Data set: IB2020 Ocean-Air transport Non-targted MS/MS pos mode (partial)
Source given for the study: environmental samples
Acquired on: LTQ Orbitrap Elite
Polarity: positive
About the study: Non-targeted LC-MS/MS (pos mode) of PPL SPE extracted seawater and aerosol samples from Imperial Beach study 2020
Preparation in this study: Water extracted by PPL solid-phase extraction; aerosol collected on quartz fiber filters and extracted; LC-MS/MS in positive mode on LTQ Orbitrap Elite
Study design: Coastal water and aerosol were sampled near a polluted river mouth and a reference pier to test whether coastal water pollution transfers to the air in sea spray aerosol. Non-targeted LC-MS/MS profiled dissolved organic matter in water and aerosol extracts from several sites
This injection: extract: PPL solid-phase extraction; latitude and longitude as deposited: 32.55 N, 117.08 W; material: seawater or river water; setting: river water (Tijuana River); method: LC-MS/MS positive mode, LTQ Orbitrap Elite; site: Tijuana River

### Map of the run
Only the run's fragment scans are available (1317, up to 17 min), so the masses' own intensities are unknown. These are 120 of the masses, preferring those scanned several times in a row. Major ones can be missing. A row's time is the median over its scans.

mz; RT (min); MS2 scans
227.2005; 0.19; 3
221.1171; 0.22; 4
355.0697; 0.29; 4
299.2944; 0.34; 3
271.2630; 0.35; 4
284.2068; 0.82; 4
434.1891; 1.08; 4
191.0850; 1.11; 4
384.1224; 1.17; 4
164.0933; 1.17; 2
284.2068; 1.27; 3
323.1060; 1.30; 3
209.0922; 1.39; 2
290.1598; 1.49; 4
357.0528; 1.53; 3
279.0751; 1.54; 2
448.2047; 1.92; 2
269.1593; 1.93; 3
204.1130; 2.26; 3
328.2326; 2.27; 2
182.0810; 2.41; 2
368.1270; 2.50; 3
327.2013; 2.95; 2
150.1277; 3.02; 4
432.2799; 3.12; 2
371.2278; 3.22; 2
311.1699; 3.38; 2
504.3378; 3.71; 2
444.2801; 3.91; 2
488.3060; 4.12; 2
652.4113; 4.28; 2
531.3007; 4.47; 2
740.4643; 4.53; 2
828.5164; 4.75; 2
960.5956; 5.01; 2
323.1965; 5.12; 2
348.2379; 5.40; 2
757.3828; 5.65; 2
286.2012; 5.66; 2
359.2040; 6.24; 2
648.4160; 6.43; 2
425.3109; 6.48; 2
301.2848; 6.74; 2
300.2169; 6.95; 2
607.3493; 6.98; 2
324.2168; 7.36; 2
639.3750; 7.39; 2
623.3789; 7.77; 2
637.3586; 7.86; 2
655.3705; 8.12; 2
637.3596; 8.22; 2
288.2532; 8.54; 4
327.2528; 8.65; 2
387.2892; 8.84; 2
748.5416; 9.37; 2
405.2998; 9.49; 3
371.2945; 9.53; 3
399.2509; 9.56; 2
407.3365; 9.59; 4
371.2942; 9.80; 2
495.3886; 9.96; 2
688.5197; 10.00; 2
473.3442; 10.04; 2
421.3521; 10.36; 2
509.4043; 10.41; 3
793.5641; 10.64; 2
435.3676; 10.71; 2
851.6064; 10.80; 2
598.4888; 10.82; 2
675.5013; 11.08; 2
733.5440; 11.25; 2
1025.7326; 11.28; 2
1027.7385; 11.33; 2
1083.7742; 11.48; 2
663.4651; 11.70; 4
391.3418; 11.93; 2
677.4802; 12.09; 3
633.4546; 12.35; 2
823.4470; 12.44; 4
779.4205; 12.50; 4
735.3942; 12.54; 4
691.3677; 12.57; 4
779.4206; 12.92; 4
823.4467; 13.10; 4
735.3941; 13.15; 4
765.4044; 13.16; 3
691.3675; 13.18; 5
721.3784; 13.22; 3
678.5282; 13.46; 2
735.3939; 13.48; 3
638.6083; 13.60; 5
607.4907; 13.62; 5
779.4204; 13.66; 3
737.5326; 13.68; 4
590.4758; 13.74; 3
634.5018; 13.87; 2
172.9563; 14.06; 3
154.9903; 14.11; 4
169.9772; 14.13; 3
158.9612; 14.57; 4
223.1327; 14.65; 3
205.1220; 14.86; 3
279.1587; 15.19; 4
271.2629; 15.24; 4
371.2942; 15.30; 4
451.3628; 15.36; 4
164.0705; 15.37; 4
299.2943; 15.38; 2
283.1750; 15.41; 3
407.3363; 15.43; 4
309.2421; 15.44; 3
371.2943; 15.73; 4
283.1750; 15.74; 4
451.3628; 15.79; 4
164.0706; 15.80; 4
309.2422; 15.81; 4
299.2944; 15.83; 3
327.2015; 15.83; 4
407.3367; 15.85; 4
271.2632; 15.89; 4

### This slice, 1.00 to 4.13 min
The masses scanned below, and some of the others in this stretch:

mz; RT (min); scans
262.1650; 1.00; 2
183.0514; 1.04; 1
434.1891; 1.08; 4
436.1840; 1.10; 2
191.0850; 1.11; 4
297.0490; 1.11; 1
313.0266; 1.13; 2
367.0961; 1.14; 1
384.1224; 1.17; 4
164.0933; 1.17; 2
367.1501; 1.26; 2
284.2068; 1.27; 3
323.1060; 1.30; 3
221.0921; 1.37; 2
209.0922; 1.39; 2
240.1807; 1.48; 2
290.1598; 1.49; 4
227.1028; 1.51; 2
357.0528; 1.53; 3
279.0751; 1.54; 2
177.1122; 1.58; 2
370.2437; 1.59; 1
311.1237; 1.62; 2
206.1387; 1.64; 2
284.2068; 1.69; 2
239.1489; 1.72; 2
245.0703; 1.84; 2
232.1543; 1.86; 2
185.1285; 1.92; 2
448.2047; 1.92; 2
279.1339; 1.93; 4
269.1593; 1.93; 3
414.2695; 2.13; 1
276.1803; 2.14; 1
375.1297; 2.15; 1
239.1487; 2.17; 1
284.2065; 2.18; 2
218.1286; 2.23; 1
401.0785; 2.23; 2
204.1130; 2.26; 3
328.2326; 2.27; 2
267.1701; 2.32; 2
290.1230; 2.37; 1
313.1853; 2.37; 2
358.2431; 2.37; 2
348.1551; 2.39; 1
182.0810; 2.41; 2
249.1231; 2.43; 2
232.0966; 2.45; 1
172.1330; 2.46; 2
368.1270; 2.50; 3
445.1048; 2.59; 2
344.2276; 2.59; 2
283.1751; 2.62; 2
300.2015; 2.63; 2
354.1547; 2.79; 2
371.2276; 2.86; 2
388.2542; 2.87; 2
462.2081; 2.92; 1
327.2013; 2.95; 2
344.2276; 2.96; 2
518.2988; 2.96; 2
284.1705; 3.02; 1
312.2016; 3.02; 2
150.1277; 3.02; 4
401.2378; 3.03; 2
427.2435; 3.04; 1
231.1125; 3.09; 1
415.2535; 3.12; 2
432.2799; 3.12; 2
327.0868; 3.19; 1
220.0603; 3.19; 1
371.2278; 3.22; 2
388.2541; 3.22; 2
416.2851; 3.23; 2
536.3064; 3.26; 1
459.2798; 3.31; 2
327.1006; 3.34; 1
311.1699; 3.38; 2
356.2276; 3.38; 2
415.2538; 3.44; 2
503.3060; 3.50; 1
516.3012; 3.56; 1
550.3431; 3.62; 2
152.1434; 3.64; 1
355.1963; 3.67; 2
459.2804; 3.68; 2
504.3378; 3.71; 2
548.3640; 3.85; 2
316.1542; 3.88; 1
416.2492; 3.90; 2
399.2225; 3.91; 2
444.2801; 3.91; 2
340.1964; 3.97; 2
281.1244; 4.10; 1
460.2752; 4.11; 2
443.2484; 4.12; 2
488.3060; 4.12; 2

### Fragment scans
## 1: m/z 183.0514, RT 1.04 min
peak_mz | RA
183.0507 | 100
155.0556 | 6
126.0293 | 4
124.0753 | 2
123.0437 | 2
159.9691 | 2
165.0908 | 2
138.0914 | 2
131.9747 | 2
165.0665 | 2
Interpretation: Likely formula C6H6N4O3 ([M+H]+, ion C6H7N4O3+).

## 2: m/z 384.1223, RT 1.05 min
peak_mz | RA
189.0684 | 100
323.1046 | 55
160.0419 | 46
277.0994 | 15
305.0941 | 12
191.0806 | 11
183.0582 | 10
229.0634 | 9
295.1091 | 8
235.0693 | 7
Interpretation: [M+H]+ of C16H21N3O6S; a weak lead is amoxicilloic acid, CC1(C)SC(C(NC(=O)C(N)c2ccc(O)cc2)C(=O)O)NC1C(=O)O or something close to it. Estimated probability 0.52. Class: Carboxylic acids and derivatives.
Peaks:
- 323.1046 C15H19N2O4S+ (loss of CH3NO2)
- 305.0941 C15H17N2O3S+ (loss of CH5NO3)
- 295.1091 C14H19N2O3S+ (loss of C2H3NO3)
- 277.0994 C14H17N2O2S+
- 235.0693 C11H11N2O4+
- 229.0634 C9H13N2O3S+
- 191.0806 C10H11N2O2+
- 183.0582 C8H11N2OS+
- 160.0419 C6H10NO2S+

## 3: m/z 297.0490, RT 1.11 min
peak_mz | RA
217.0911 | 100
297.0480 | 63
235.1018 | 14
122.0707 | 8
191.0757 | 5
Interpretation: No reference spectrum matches. No confident formula. Mass differences fit SO3 to 217.0911. Small ions: 122.0707 C6H8N3+.

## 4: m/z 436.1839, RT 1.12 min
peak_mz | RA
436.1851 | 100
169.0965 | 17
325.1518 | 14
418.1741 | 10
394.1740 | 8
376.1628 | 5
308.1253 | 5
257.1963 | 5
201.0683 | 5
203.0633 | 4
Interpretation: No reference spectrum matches. No confident formula. Small ions: 169.0965 C8H13N2O2+.

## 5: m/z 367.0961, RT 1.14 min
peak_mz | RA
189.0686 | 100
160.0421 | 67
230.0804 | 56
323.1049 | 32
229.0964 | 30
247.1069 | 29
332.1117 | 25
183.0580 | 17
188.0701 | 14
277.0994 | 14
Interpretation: Elutes with scan 2, and together they fit one molecule, C16H21N3O6S, as [M+H]+ there and [M+H-NH3]+ here. The ion is then C16H19N2O6S+.
Peaks:
- 323.1049 C15H19N2O4S+ (loss of CO2)
- 277.0994 C14H17N2O2S+ (loss of C2H2O4)
- 247.1069 C13H15N2O3+
- 230.0804 C13H12NO3+
- 229.0964 C13H13N2O2+
- 188.0701 C11H10NO2+
- 183.0580 C8H11N2OS+
- 160.0421 C6H10NO2S+

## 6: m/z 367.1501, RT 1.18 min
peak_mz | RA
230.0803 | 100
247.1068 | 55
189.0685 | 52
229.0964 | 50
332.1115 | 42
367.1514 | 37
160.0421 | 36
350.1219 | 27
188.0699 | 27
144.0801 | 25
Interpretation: Likely 1-beta-D-Glucopyranosyl-L-tryptophan, NC(Cc1cn(C2OC(CO)C(O)C(O)C2O)c2ccccc12)C(=O)O or a close isomer (C17H22N2O7, [M+H]+). Estimated probability 0.71.
Peaks:
- 367.1514 C17H23N2O7+ (precursor)
- 350.1219 C17H20NO7+ (loss of NH3)
- 332.1115 C17H18NO6+ (loss of H2O + NH3)
- 247.1068 C13H15N2O3+
- 230.0803 C13H12NO3+
- 229.0964 C13H13N2O2+
- 189.0685 C15H9+
- 188.0699 C11H10NO2+
- 144.0801 C10H10N+

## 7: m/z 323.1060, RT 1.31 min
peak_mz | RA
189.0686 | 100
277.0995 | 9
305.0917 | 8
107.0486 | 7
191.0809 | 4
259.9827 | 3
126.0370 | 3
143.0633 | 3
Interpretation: Ion formula probably C15H19N2O4S+. Estimated probability 0.66.
Peaks:
- 277.0995 C14H17N2O2S+ (loss of CH2O2)
- 191.0809 C10H11N2O2+
- 189.0686 C7H13N2O2S+
- 107.0486 C7H7O+

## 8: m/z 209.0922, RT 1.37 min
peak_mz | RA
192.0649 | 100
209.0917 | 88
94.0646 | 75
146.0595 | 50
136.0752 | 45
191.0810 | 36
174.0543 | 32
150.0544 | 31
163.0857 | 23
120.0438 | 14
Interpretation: Level 3: C10H12N2O3 | [M+H]+ | Kynurenine or isomer | Nc1ccccc1C(=O)CC(N)C(=O)O. Belongs to Organooxygen compounds.
Peaks:
- 209.0917 C10H13N2O3+ (precursor)
- 192.0649 C10H10NO3+ (loss of NH3)
- 174.0543 C10H8NO2+ (loss of H2O + NH3)
- 163.0857 C9H11N2O+ (loss of CH2O2)
- 150.0544 C8H8NO2+ (loss of C2H5NO)
- 146.0595 C9H8NO+ (loss of CH5NO2)
- 136.0752 C8H10NO+ (loss of C2H3NO2)
- 120.0438 C7H6NO+ (loss of C3H7NO2)
- 94.0646 C6H8N+

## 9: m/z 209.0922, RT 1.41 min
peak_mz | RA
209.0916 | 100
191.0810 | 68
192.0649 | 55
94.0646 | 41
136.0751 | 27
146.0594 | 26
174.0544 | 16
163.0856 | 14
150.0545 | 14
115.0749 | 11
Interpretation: Kynurenine, Nc1ccccc1C(=O)CC(N)C(=O)O; C10H12N2O3, [M+H]+. No standard was run. Estimated probability 0.98.
Peaks:
- 209.0916 C10H13N2O3+ (precursor)
- 192.0649 C10H10NO3+ (loss of NH3)
- 191.0810 C10H11N2O2+ (loss of H2O)
- 174.0544 C10H8NO2+ (loss of H2O + NH3)
- 163.0856 C9H11N2O+ (loss of CH2O2)
- 150.0545 C8H8NO2+ (loss of C2H5NO)
- 146.0594 C9H8NO+ (loss of CH5NO2)
- 136.0751 C8H10NO+ from *CC(=O)c1ccccc1N
- 115.0749 C6H11O2+ (loss of C4H2N2O)
- 94.0646 C6H8N+ from *c1ccccc1N
Ranked candidates for C10H12N2O3 [M+H]+:
- 0.98 Kynurenine, Nc1ccccc1C(=O)CC(N)C(=O)O
- 0.02 something else

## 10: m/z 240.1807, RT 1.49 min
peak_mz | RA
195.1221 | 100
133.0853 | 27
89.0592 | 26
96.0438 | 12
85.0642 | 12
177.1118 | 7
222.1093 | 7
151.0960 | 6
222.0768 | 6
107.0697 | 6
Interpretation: Likely formula C10H22O5 ([M+NH4]+, ion C10H26NO5+). Estimated probability 0.91. Class: Organooxygen compounds.
Peaks:
- 195.1221 C8H19O5+ (loss of C2H7N)
- 177.1118 C8H17O4+
- 151.0960 C6H15O4+ (loss of C4H11NO)
- 107.0697 C4H11O3+
- 89.0592 C4H9O2+
- 85.0642 C5H9O+
Ranked candidates for C10H22O5 [M+NH4]+:
- 0.43 3,6,9,12-Tetraoxatetradecan-1-ol, CCOCCOCCOCCOCCO
- 0.57 something else

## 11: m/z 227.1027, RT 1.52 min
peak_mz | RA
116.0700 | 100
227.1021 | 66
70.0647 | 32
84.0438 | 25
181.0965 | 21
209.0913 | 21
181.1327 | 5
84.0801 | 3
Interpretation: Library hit: PyroGlu-Pro; C10H14N2O4; [M+H]+; C1CC(=O)NC1C(=O)N1CCCC1C(=O)O. No standard was run, so an isomer is possible. (Organic acids and derivatives / Carboxylic acids and derivatives).
Peaks:
- 227.1021 C10H15N2O4+ (precursor)
- 209.0913 C10H13N2O3+ (loss of H2O)
- 181.0965 C9H13N2O2+ (loss of CH2O2)
- 116.0700 C5H10NO2+
- 84.0801 C5H10N+
- 84.0438 C4H6NO+ from *C1CCC(=O)N1
- 70.0647 C4H8N+ pyrrolinium (proline/pyrrolidine immonium)

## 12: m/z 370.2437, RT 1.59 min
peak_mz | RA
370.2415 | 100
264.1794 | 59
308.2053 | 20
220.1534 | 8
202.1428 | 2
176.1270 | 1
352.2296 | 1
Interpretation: Composition C16H36NO8+; not identified further. Estimated probability 0.98. Class: Benzene and substituted derivatives.
Peaks:
- 370.2415 C16H36NO8+ (precursor)
- 308.2053 C14H30NO6+ (loss of C2H6O2)
- 264.1794 C12H26NO5+
- 220.1534 C10H22NO4+

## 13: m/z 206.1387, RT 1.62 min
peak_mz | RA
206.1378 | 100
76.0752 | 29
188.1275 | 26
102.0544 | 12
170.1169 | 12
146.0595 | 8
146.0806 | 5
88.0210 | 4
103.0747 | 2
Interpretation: Formula C9H19NO4, ion [M+H]+. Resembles Dexpanthenol (CC(C)(CO)C(O)C(=O)NCCCO) but not peak for peak; possibly an isomer. Class: Fatty Acyls.
Peaks:
- 206.1378 C9H20NO4+ (precursor)
- 188.1275 C9H18NO3+ (loss of H2O)
- 170.1169 C9H16NO2+ (loss of 2 H2O)
- 103.0747 C5H11O2+
- 102.0544 C4H8NO2+
- 76.0752 C3H10NO+

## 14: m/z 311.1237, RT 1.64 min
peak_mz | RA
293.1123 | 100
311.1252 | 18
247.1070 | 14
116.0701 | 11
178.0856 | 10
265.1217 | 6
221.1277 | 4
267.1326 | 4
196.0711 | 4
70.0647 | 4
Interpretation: Likely formula C14H18N2O6 ([M+H]+, ion C14H19N2O6+). Estimated probability 0.88.
Peaks:
- 311.1252 C14H19N2O6+ (precursor)
- 293.1123 C14H17N2O5+ (loss of H2O)
- 267.1326 C13H19N2O4+ (loss of CO2)
- 247.1070 C13H15N2O3+ (loss of CH2O2 + H2O)
- 221.1277 C12H17N2O2+ (loss of C2H2O4)
- 178.0856 C10H12NO2+
- 116.0701 C5H10NO2+
- 70.0647 C4H8N+
Ranked candidates for C14H18N2O6 [M+H]+:
- 0.14 O=C(O)CCCNC1=CC(=O)C(NCCCC(=O)O)=CC1=O
- 0.06 O=C(O)CCCCNC=CC1=CC(C(=O)O)=NC(C(=O)O)C1 (in silico)
- 0.80 something else

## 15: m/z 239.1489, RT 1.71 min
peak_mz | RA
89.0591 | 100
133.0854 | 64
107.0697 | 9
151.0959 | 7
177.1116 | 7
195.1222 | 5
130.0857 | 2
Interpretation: Composition C10H23O6+; not identified further. Estimated probability 1.00. Class: Organooxygen compounds. May be an in-source fragment.
Peaks:
- 195.1222 C8H19O5+ (loss of C2H4O)
- 177.1116 C8H17O4+ (loss of C2H6O2)
- 151.0959 C6H15O4+ (loss of C4H8O2)
- 133.0854 C6H13O3+
- 107.0697 C4H11O3+
- 89.0591 C4H9O2+

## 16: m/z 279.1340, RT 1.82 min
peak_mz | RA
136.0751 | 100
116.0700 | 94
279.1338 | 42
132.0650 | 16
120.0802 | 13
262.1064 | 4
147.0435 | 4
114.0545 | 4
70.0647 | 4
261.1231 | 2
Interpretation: C14H18N2O4, seen as [M+H]+. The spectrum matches tyrosyl-proline, NC(Cc1ccc(O)cc1)C(=O)N1CCCC1C(=O)O (MSI level 2). Regioisomers cannot be ruled out by MS2. Class: Carboxylic acids and derivatives.
Peaks:
- 279.1338 C14H19N2O4+ (precursor)
- 262.1064 C14H16NO4+ (loss of NH3)
- 147.0435 C9H7O2+
- 136.0751 C8H10NO+ tyrosine immonium
- 132.0650 C5H10NO3+
- 120.0802 C8H10N+ phenylalanine immonium
- 116.0700 C5H10NO2+ from *N1CCCC1C(=O)O
- 114.0545 C5H8NO2+ from *N1CCCC1C(=O)O
- 70.0647 C4H8N+ pyrrolinium (proline/pyrrolidine immonium)

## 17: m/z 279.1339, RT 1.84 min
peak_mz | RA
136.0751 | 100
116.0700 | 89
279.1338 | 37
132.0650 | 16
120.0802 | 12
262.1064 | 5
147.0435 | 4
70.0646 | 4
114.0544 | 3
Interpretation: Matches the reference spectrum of tyrosyl-proline. Formula C14H18N2O4, ion [M+H]+, structure OC(=O)C1CCCN1C(=O)C(N)Cc1ccc(O)cc1. Isomers are not excluded. Class: Organic acids and derivatives > Carboxylic acids and derivatives.
Peaks:
- 279.1338 C14H19N2O4+ (precursor)
- 262.1064 C14H16NO4+ (loss of NH3)
- 147.0435 C9H7O2+
- 136.0751 C8H10NO+ tyrosine immonium
- 132.0650 C5H10NO3+
- 120.0802 C8H10N+ phenylalanine immonium
- 116.0700 C5H10NO2+ from *N1CCCC1C(=O)O
- 114.0544 C5H8NO2+ from *N1CCCC1C(=O)O
- 70.0646 C4H8N+ pyrrolinium (proline/pyrrolidine immonium)

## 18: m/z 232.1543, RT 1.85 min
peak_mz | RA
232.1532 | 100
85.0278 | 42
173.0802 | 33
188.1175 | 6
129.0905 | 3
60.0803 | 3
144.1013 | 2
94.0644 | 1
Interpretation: acylcarnitine; CAR 4:0; C11H21NO4; [M+H]+. The spectrum gives chain length, not branching or attachment site.
Peaks:
- 232.1532 C11H22NO4+ (precursor)
- 173.0802 C8H13O4+ (loss of C3H9N)
- 144.1013 C7H14NO2+ (loss of C4H8O2)
- 129.0905 C7H13O2+
- 85.0278 C4H5O2+
- 60.0803 C3H10N+

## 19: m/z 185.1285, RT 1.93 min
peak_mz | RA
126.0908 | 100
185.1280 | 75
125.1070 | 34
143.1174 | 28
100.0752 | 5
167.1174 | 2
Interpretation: Composition C9H17N2O2+; not identified further. Estimated probability 0.99.
Peaks:
- 185.1280 C9H17N2O2+ (precursor)
- 143.1174 C7H15N2O+ (loss of C2H2O)
- 126.0908 C7H12NO+ (loss of C2H5NO)
- 125.1070 C7H13N2+ (loss of C2H4O2)
- 100.0752 C5H10NO+ (loss of C4H7NO)

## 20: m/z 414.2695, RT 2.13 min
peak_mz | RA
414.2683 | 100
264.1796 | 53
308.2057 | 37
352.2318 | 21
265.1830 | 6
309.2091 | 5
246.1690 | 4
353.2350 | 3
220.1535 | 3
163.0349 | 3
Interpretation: Likely formula C18H39NO9 ([M+H]+, ion C18H40NO9+). Estimated probability 0.96.
Peaks:
- 414.2683 C18H40NO9+ (precursor)
- 352.2318 C16H34NO7+ (loss of C2H6O2)
- 308.2057 C14H30NO6+
- 264.1796 C12H26NO5+
- 220.1535 C10H22NO4+

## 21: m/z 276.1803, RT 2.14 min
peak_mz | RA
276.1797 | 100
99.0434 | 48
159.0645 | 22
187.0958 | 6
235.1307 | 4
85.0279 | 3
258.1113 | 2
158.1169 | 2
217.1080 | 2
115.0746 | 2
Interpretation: Composition C13H26NO5+; not identified further. Estimated probability 0.98.
Peaks:
- 276.1797 C13H26NO5+ (precursor)
- 187.0958 C9H15O4+ (loss of C4H11NO)
- 159.0645 C7H11O4+
- 99.0434 C5H7O2+
- 85.0279 C4H5O2+

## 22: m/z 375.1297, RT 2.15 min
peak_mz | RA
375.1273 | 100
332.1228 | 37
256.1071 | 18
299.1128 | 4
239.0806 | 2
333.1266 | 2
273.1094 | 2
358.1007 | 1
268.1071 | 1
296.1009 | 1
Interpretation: Likely formula C17H18N4O6 ([M+H]+, ion C17H19N4O6+). Estimated probability 0.86. Class: Indoles and derivatives.
Peaks:
- 375.1273 C17H19N4O6+ (precursor)
- 332.1228 C16H18N3O5+ (loss of HNCO)
- 299.1128 C15H15N4O3+ (loss of C2H4O3)
- 256.1071 C14H14N3O2+
- 239.0806 C14H11N2O2+

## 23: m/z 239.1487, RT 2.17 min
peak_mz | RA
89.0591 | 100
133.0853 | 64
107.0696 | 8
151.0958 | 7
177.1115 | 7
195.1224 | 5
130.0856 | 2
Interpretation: Composition C10H23O6+; not identified further. Estimated probability 1.00. Class: Organooxygen compounds. May be an in-source fragment.
Peaks:
- 195.1224 C8H19O5+ (loss of C2H4O)
- 177.1115 C8H17O4+ (loss of C2H6O2)
- 151.0958 C6H15O4+ (loss of C4H8O2)
- 133.0853 C6H13O3+
- 107.0696 C4H11O3+
- 89.0591 C4H9O2+

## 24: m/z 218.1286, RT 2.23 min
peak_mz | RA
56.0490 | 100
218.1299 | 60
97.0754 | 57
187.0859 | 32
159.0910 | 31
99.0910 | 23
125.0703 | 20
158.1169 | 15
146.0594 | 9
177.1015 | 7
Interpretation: Level 3: related to the [M+H]+ ion of Isopyrin, Cc1c(NC(C)C)c(=O)n(-c2ccccc2)n1C, with -C2H4 (-28.0313 Da). 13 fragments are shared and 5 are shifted. Likely C12H15N3O, observed as [M+H]+. The scaffold is a hypothesis.
Peaks:
- 218.1299 C12H16N3O+ (precursor)
- 187.0859 C11H11N2O+ (loss of CH5N)
- 177.1015 C10H13N2O+ (loss of C2H3N)
- 159.0910 C10H11N2+ (loss of C2H5NO)
- 146.0594 C9H8NO+ (loss of C3H8N2)
- 125.0703 C6H9N2O+ (loss of C6H7N)
- 99.0910 C5H11N2+
- 97.0754 C5H9N2+
- 56.0490 C3H6N+

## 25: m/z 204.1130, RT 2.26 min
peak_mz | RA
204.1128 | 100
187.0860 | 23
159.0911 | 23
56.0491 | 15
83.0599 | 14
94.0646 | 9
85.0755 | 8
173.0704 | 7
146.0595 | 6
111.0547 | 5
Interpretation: Neutral formula C11H13N3O ([M+H]+); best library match 4-Aminoantipyrine, SMILES Cc1c(N)c(=O)n(-c2ccccc2)n1C. Class: Organoheterocyclic compounds > Azoles.
Peaks:
- 204.1128 C11H14N3O+ (precursor)
- 187.0860 C11H11N2O+ (loss of NH3)
- 173.0704 C10H9N2O+ (loss of CH5N)
- 159.0911 C10H11N2+ (loss of CH3NO)
- 146.0595 C9H8NO+ (loss of C2H6N2)
- 111.0547 C5H7N2O+ (loss of C6H7N)
- 94.0646 C6H8N+
- 85.0755 C4H9N2+
- 83.0599 C4H7N2+
- 56.0491 C3H6N+

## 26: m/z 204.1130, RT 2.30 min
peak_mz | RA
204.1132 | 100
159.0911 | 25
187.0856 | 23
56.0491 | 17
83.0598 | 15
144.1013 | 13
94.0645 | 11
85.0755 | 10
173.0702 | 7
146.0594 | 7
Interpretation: C11H13N3O, seen as [M+H]+. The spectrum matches 4-Aminoantipyrine, Cc1c(N)c(=O)n(-c2ccccc2)n1C (MSI level 2). A positional isomer or stereoisomer could give the same spectrum. Class: Organoheterocyclic compounds > Azoles.
Peaks:
- 204.1132 C11H14N3O+ (precursor)
- 187.0856 C11H11N2O+ (loss of NH3)
- 173.0702 C10H9N2O+ (loss of CH5N)
- 159.0911 C10H11N2+ (loss of CH3NO)
- 146.0594 C9H8NO+ (loss of C2H6N2)
- 94.0645 C6H8N+
- 85.0755 C4H9N2+
- 83.0598 C4H7N2+
- 56.0491 C3H6N+

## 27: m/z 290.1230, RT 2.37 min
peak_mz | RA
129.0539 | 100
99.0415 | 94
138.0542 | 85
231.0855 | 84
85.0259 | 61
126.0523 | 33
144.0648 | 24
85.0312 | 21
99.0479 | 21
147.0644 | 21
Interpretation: Ion formula probably C12H20NO7+. Estimated probability 0.86.
Peaks:
- 231.0855 C10H15O6+ (loss of C2H5NO)
- 147.0644 C6H11O4+
- 144.0648 C6H10NO3+
- 138.0542 C7H8NO2+
- 129.0539 C6H9O3+

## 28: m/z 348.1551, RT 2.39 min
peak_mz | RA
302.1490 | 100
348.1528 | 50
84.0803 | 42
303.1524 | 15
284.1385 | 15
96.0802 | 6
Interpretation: Likely formula C17H21N3O5 ([M+H]+, ion C17H22N3O5+). Estimated probability 0.90.
Peaks:
- 348.1528 C17H22N3O5+ (precursor)
- 302.1490 C16H20N3O3+ (loss of CH2O2)
- 284.1385 C16H18N3O2+ (loss of CH2O2 + H2O)
- 96.0802 C6H10N+
- 84.0803 C5H10N+

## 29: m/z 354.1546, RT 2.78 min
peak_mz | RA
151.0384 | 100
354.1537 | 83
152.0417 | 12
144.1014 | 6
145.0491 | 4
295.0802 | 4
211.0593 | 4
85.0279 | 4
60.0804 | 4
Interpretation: Composition C17H24NO7+; not identified further. Estimated probability 0.98.
Peaks:
- 354.1537 C17H24NO7+ (precursor)
- 151.0384 C8H7O3+
- 145.0491 C6H9O4+
- 144.1014 C7H14NO2+

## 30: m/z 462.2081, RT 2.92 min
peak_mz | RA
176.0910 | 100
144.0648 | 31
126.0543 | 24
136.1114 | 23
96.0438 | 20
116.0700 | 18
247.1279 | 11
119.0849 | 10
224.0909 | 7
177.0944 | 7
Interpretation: Likely formula C19H31N3O10 ([M+H]+, ion C19H32N3O10+). Estimated probability 0.78. Class: Carboxylic acids and derivatives.
Peaks:
- 247.1279 C10H19N2O5+
- 224.0909 C11H14NO4+
- 176.0910 C7H14NO4+
- 144.0648 C6H10NO3+
- 136.1114 C9H14N+
- 126.0543 C6H8NO2+
- 119.0849 C9H11+
- 116.0700 C5H10NO2+
- 96.0438 C5H6NO+

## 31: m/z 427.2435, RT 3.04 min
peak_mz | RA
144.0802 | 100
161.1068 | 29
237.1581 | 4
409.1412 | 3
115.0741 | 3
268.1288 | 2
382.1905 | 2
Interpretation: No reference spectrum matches. Formula candidates: C21H35N2O7+, score 0.55. The first would be C21H34N2O7 as [M+H]+. If C21H35N2O7+: assigned ions: 161.1068 C10H13N2+, 144.0802 C10H10N+.

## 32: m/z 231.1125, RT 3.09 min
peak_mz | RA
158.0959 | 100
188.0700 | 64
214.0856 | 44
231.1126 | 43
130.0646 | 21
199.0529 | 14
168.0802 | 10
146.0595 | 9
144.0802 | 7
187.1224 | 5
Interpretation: [M+H]+, C13H14N2O2, CC1NC(C(=O)O)Cc2c1[nH]c1ccccc21, Tetrahydroharman-3-carboxylic acid [level 2] No standard was run, so an isomer is possible. Compound class: Alkaloids and derivatives > Harmala alkaloids.
Peaks:
- 231.1126 C13H15N2O2+ (precursor)
- 214.0856 C13H12NO2+ (loss of NH3)
- 188.0700 C11H10NO2+ (loss of C2H5N)
- 187.1224 C12H15N2+ (loss of CO2)
- 168.0802 C12H10N+ (loss of CH5NO2)
- 158.0959 C11H12N+ (loss of C2H3NO2)
- 146.0595 C9H8NO+ (loss of C4H7NO)
- 144.0802 C10H10N+ (loss of C3H5NO2)
- 130.0646 C9H8N+ indolylmethyl (quinolinium)

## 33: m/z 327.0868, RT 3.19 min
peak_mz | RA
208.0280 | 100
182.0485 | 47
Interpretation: Tentatively CSc1nc(NC(=O)NC(C(=O)O)C(C)O)c2[nH]cnc2n1 (C11H14N6O4S, [M+H]+). Estimated probability 0.56.
Peaks:
- 208.0280 C7H6N5OS+
- 182.0485 C6H8N5S+
Ranked candidates for C11H14N6O4S [M+H]+:
- 0.56 CSc1nc(NC(=O)NC(C(=O)O)C(C)O)c2[nH]cnc2n1
- 0.44 something else

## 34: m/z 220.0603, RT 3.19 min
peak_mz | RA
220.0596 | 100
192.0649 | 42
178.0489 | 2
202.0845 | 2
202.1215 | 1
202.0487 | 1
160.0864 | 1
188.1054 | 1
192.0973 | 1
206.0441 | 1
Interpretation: Likely formula C11H9NO4 ([M+H]+, ion C11H10NO4+). Estimated probability 0.97. Class: Quinolines and derivatives.
Peaks:
- 220.0596 C11H10NO4+ (precursor)
- 192.0649 C10H10NO3+ (loss of CO)
Ranked candidates for C11H9NO4 [M+H]+:
- 0.42 4-hydroxy-8-methoxyquinoline-2-carboxylic acid, COc1cccc2c(O)cc(C(=O)O)nc12
- 0.04 COc1cc(C(=O)O)nc2c(O)cccc12
- 0.04 7-Methoxy-4-oxo-1,4-dihydroquinoline-2-carboxylic acid, COc1ccc2c(=O)cc(C(=O)O)[nH]c2c1
- 0.03 6-Methoxykynurenic acid, COc1ccc2[nH]c(C(=O)O)cc(=O)c2c1
- 0.47 something else

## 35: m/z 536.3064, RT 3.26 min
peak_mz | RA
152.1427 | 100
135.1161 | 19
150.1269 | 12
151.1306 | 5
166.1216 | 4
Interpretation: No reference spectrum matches. Formula candidates: C25H46NO11+, score 0.85. The first would be C25H42O11 as [M+NH4]+. If C25H46NO11+: fragment formulas: 166.1216 C10H16NO+, 152.1427 C10H18N+, 150.1269 C10H16N+, 135.1161 C10H15+.

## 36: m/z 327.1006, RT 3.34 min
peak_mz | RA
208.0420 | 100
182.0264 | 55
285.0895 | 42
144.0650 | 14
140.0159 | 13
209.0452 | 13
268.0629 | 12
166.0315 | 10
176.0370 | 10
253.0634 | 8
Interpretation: Likely formula C14H18N2O5S ([M+H]+, ion C14H19N2O5S+). Estimated probability 0.97. Class: Carboxylic acids and derivatives.
Peaks:
- 285.0895 C12H17N2O4S+ (loss of C2H2O)
- 268.0629 C12H14NO4S+ (loss of C2H5NO)
- 253.0634 C11H13N2O3S+ (loss of C3H6O2)
- 208.0420 C10H10NO2S+
- 182.0264 C8H8NO2S+
- 176.0370 C6H10NO3S+
- 166.0315 C8H8NOS+
- 144.0650 C6H10NO3+
- 140.0159 C6H6NOS+
Ranked candidates for C14H18N2O5S [M+H]+:
- 0.22 COC(=O)C(CSc1cc(NC(C)=O)ccc1O)NC(C)=O (in silico)
- 0.78 something else

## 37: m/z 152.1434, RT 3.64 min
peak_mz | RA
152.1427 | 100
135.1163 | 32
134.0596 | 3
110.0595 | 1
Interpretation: Composition C10H18N+; not identified further. Estimated probability 1.00.
Peaks:
- 152.1427 C10H18N+ (precursor)
- 135.1163 C10H15+ (loss of NH3)

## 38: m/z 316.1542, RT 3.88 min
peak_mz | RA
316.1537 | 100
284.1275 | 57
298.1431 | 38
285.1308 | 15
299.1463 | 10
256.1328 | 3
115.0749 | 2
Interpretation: Likely formula C18H21NO4 ([M+H]+, ion C18H22NO4+). Estimated probability 0.94.
Peaks:
- 316.1537 C18H22NO4+ (precursor)
- 298.1431 C18H20NO3+ (loss of H2O)
- 284.1275 C17H18NO3+ (loss of CH4O)
- 256.1328 C16H18NO2+ (loss of C2H4O2)

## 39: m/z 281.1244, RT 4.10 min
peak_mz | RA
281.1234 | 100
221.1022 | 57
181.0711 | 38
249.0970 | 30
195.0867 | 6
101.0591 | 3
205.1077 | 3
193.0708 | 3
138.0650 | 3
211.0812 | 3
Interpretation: Likely formula C12H16N4O4 ([M+H]+, ion C12H17N4O4+). Estimated probability 0.99. Class: Imidazopyrimidines.
Peaks:
- 281.1234 C12H17N4O4+ (precursor)
- 249.0970 C11H13N4O3+ (loss of CH4O)
- 221.1022 C10H13N4O2+ (loss of C2H4O2)
- 211.0812 C8H11N4O3+ (loss of C4H6O)
- 205.1077 C10H13N4O+ (loss of C2H4O3)
- 195.0867 C8H11N4O2+ (loss of C4H6O2)
- 193.0708 C8H9N4O2+ (loss of C4H8O2)
- 181.0711 C7H9N4O2+
- 138.0650 C6H8N3O+
- 101.0591 C5H9O2+
Ranked candidates for C12H16N4O4 [M+H]+:
- 0.22 methyl 4-(3,7-dimethyl-2,6-dioxopurin-1-yl)butanoate, COC(=O)CCCn1c(=O)c2c(ncn2C)n(C)c1=O (in silico)
- 0.78 something else

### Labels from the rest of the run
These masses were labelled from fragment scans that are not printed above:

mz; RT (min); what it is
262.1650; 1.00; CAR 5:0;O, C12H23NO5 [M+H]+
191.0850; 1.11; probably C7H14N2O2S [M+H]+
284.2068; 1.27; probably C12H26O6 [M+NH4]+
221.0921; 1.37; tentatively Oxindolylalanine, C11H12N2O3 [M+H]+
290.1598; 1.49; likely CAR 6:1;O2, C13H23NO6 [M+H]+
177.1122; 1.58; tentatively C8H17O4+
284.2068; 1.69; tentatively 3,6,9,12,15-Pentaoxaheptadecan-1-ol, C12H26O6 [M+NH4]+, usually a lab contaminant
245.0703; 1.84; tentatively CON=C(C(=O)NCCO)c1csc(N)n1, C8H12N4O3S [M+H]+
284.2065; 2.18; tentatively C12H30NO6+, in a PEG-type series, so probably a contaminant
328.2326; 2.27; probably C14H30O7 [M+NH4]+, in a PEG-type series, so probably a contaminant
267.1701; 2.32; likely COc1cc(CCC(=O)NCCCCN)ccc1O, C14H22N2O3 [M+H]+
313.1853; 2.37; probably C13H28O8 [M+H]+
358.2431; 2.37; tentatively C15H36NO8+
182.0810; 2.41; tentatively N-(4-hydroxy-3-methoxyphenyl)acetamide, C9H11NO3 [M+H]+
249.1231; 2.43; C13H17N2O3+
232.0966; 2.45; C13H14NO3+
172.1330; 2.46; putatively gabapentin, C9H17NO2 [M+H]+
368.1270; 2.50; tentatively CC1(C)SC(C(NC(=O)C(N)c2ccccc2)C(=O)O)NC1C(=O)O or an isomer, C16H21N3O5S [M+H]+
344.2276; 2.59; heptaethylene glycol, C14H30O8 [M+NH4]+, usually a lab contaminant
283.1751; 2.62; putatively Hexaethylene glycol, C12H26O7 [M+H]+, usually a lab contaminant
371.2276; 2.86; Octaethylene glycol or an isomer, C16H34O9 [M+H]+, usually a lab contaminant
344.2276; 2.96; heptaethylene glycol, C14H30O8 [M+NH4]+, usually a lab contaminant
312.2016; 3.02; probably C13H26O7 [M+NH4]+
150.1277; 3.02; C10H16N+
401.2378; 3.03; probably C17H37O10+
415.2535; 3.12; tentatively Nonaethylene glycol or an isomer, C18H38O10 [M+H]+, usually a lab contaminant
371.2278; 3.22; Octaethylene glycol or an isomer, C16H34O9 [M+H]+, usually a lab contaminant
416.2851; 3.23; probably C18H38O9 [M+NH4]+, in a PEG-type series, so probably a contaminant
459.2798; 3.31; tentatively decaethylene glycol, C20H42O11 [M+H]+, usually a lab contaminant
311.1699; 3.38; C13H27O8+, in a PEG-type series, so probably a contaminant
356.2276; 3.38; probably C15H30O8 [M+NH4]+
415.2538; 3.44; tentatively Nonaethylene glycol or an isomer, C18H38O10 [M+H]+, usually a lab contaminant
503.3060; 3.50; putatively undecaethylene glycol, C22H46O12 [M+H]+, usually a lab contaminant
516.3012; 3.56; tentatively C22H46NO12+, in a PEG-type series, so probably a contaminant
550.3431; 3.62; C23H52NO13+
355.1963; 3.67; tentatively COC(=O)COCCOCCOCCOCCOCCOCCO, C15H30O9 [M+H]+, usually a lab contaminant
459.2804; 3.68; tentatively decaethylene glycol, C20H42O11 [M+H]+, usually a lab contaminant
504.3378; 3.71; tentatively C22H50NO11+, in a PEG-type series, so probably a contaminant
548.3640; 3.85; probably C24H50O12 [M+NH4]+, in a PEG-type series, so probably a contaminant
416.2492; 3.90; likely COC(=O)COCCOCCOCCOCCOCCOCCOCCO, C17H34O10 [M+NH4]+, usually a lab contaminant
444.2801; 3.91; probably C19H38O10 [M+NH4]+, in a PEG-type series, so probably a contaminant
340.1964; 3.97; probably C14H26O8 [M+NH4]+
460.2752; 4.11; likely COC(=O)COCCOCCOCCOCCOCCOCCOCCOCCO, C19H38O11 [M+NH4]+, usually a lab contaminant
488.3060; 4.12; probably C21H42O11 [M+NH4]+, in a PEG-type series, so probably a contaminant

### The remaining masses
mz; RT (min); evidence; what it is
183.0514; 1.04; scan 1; probably C6H6N4O3 [M+H]+
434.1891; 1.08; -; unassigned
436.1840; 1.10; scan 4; unassigned
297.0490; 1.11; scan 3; unassigned
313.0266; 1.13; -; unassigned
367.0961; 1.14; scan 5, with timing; probably [M+H-NH3]+ of the molecule that gives 384.1224 (tentatively amoxicilloic acid or an isomer)
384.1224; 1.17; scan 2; tentatively amoxicilloic acid or an isomer, C16H21N3O6S [M+H]+
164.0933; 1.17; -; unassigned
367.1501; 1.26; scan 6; likely 1-beta-D-Glucopyranosyl-L-tryptophan or an isomer, C17H22N2O7 [M+H]+
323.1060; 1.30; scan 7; tentatively C15H19N2O4S+
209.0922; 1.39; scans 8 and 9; Kynurenine, C10H12N2O3 [M+H]+
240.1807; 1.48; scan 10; probably C10H22O5 [M+NH4]+
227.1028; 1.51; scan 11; putatively PyroGlu-Pro, C10H14N2O4 [M+H]+
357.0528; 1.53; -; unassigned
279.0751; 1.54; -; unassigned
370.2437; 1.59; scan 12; C16H36NO8+
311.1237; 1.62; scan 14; probably C14H18N2O6 [M+H]+
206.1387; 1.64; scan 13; tentatively Dexpanthenol or an isomer, C9H19NO4 [M+H]+
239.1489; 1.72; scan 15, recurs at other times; C10H23O6+ (perhaps background, or a peak's tail)
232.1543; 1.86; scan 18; CAR 4:0, C11H21NO4 [M+H]+
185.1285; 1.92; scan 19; C9H17N2O2+
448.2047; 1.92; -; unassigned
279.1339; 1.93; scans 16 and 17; putatively tyrosyl-proline, C14H18N2O4 [M+H]+
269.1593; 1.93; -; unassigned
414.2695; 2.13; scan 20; probably C18H39NO9 [M+H]+
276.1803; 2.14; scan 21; C13H26NO5+
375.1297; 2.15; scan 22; probably C17H18N4O6 [M+H]+
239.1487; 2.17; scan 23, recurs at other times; C10H23O6+ (perhaps background, or a peak's tail)
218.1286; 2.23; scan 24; probably C12H15N3O [M+H]+
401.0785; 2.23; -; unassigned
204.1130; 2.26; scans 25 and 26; putatively 4-Aminoantipyrine, C11H13N3O [M+H]+
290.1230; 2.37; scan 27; tentatively C12H20NO7+
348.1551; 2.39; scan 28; probably C17H21N3O5 [M+H]+
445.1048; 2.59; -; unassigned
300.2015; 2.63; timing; probably [M+NH4]+ of the molecule that gives 283.1751 (putatively Hexaethylene glycol), usually a lab contaminant
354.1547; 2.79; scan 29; C17H24NO7+
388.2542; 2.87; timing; probably [M+NH4]+ of the molecule that gives 371.2276 (Octaethylene glycol or an isomer), usually a lab contaminant
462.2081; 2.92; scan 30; probably C19H31N3O10 [M+H]+
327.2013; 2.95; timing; probably [M+H]+ of the molecule that gives 344.2276 (heptaethylene glycol), usually a lab contaminant
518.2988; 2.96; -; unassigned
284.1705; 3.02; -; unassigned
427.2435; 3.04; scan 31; unassigned
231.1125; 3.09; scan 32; putatively Tetrahydroharman-3-carboxylic acid, C13H14N2O2 [M+H]+
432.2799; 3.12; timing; probably [M+NH4]+ of the molecule that gives 415.2535 (tentatively Nonaethylene glycol or an isomer), usually a lab contaminant
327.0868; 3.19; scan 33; tentatively CSc1nc(NC(=O)NC(C(=O)O)C(C)O)c2[nH]cnc2n1, C11H14N6O4S [M+H]+
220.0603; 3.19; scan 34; probably C11H9NO4 [M+H]+
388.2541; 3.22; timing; probably [M+NH4]+ of the molecule that gives 371.2278 (Octaethylene glycol or an isomer), usually a lab contaminant
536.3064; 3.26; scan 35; unassigned
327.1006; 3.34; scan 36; probably C14H18N2O5S [M+H]+
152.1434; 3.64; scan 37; C10H18N+
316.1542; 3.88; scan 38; probably C18H21NO4 [M+H]+
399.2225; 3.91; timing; probably [M+H]+ of the molecule that gives 416.2492 (likely COC(=O)COCCOCCOCCOCCOCCOCCOCCO), usually a lab contaminant
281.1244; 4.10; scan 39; probably C12H16N4O4 [M+H]+
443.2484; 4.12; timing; probably [M+H]+ of the molecule that gives 460.2752 (likely COC(=O)COCCOCCOCCOCCOCCOCCOCCOCCO), usually a lab contaminant

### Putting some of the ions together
- At 1.17 min, 2 masses probably come from one molecule, tentatively amoxicilloic acid or an isomer (C16H21N3O6S): 384.1224 [M+H]+ and 367.0961 [M+H-NH3]+.
- At 2.62 min, 2 masses probably come from one molecule, putatively Hexaethylene glycol (C12H26O7), usually a lab contaminant: 283.1751 [M+H]+ and 300.2015 [M+NH4]+.
- At 2.86 min, 2 masses probably come from one molecule, Octaethylene glycol or an isomer (C16H34O9), usually a lab contaminant: 371.2276 [M+H]+ and 388.2542 [M+NH4]+.
- At 2.96 min, 2 masses probably come from one molecule, heptaethylene glycol (C14H30O8), usually a lab contaminant: 344.2276 [M+NH4]+ and 327.2013 [M+H]+.
- At 3.12 min, 2 masses probably come from one molecule, tentatively Nonaethylene glycol or an isomer (C18H38O10), usually a lab contaminant: 415.2535 [M+H]+ and 432.2799 [M+NH4]+.
- At 3.22 min, 2 masses probably come from one molecule, Octaethylene glycol or an isomer (C16H34O9), usually a lab contaminant: 371.2278 [M+H]+ and 388.2541 [M+NH4]+.
- At 3.90 min, 2 masses probably come from one molecule, likely COC(=O)COCCOCCOCCOCCOCCOCCOCCO (C17H34O10), usually a lab contaminant: 416.2492 [M+NH4]+ and 399.2225 [M+H]+.
- At 4.11 min, 2 masses probably come from one molecule, likely COC(=O)COCCOCCOCCOCCOCCOCCOCCOCCO (C19H38O11), usually a lab contaminant: 460.2752 [M+NH4]+ and 443.2484 [M+H]+.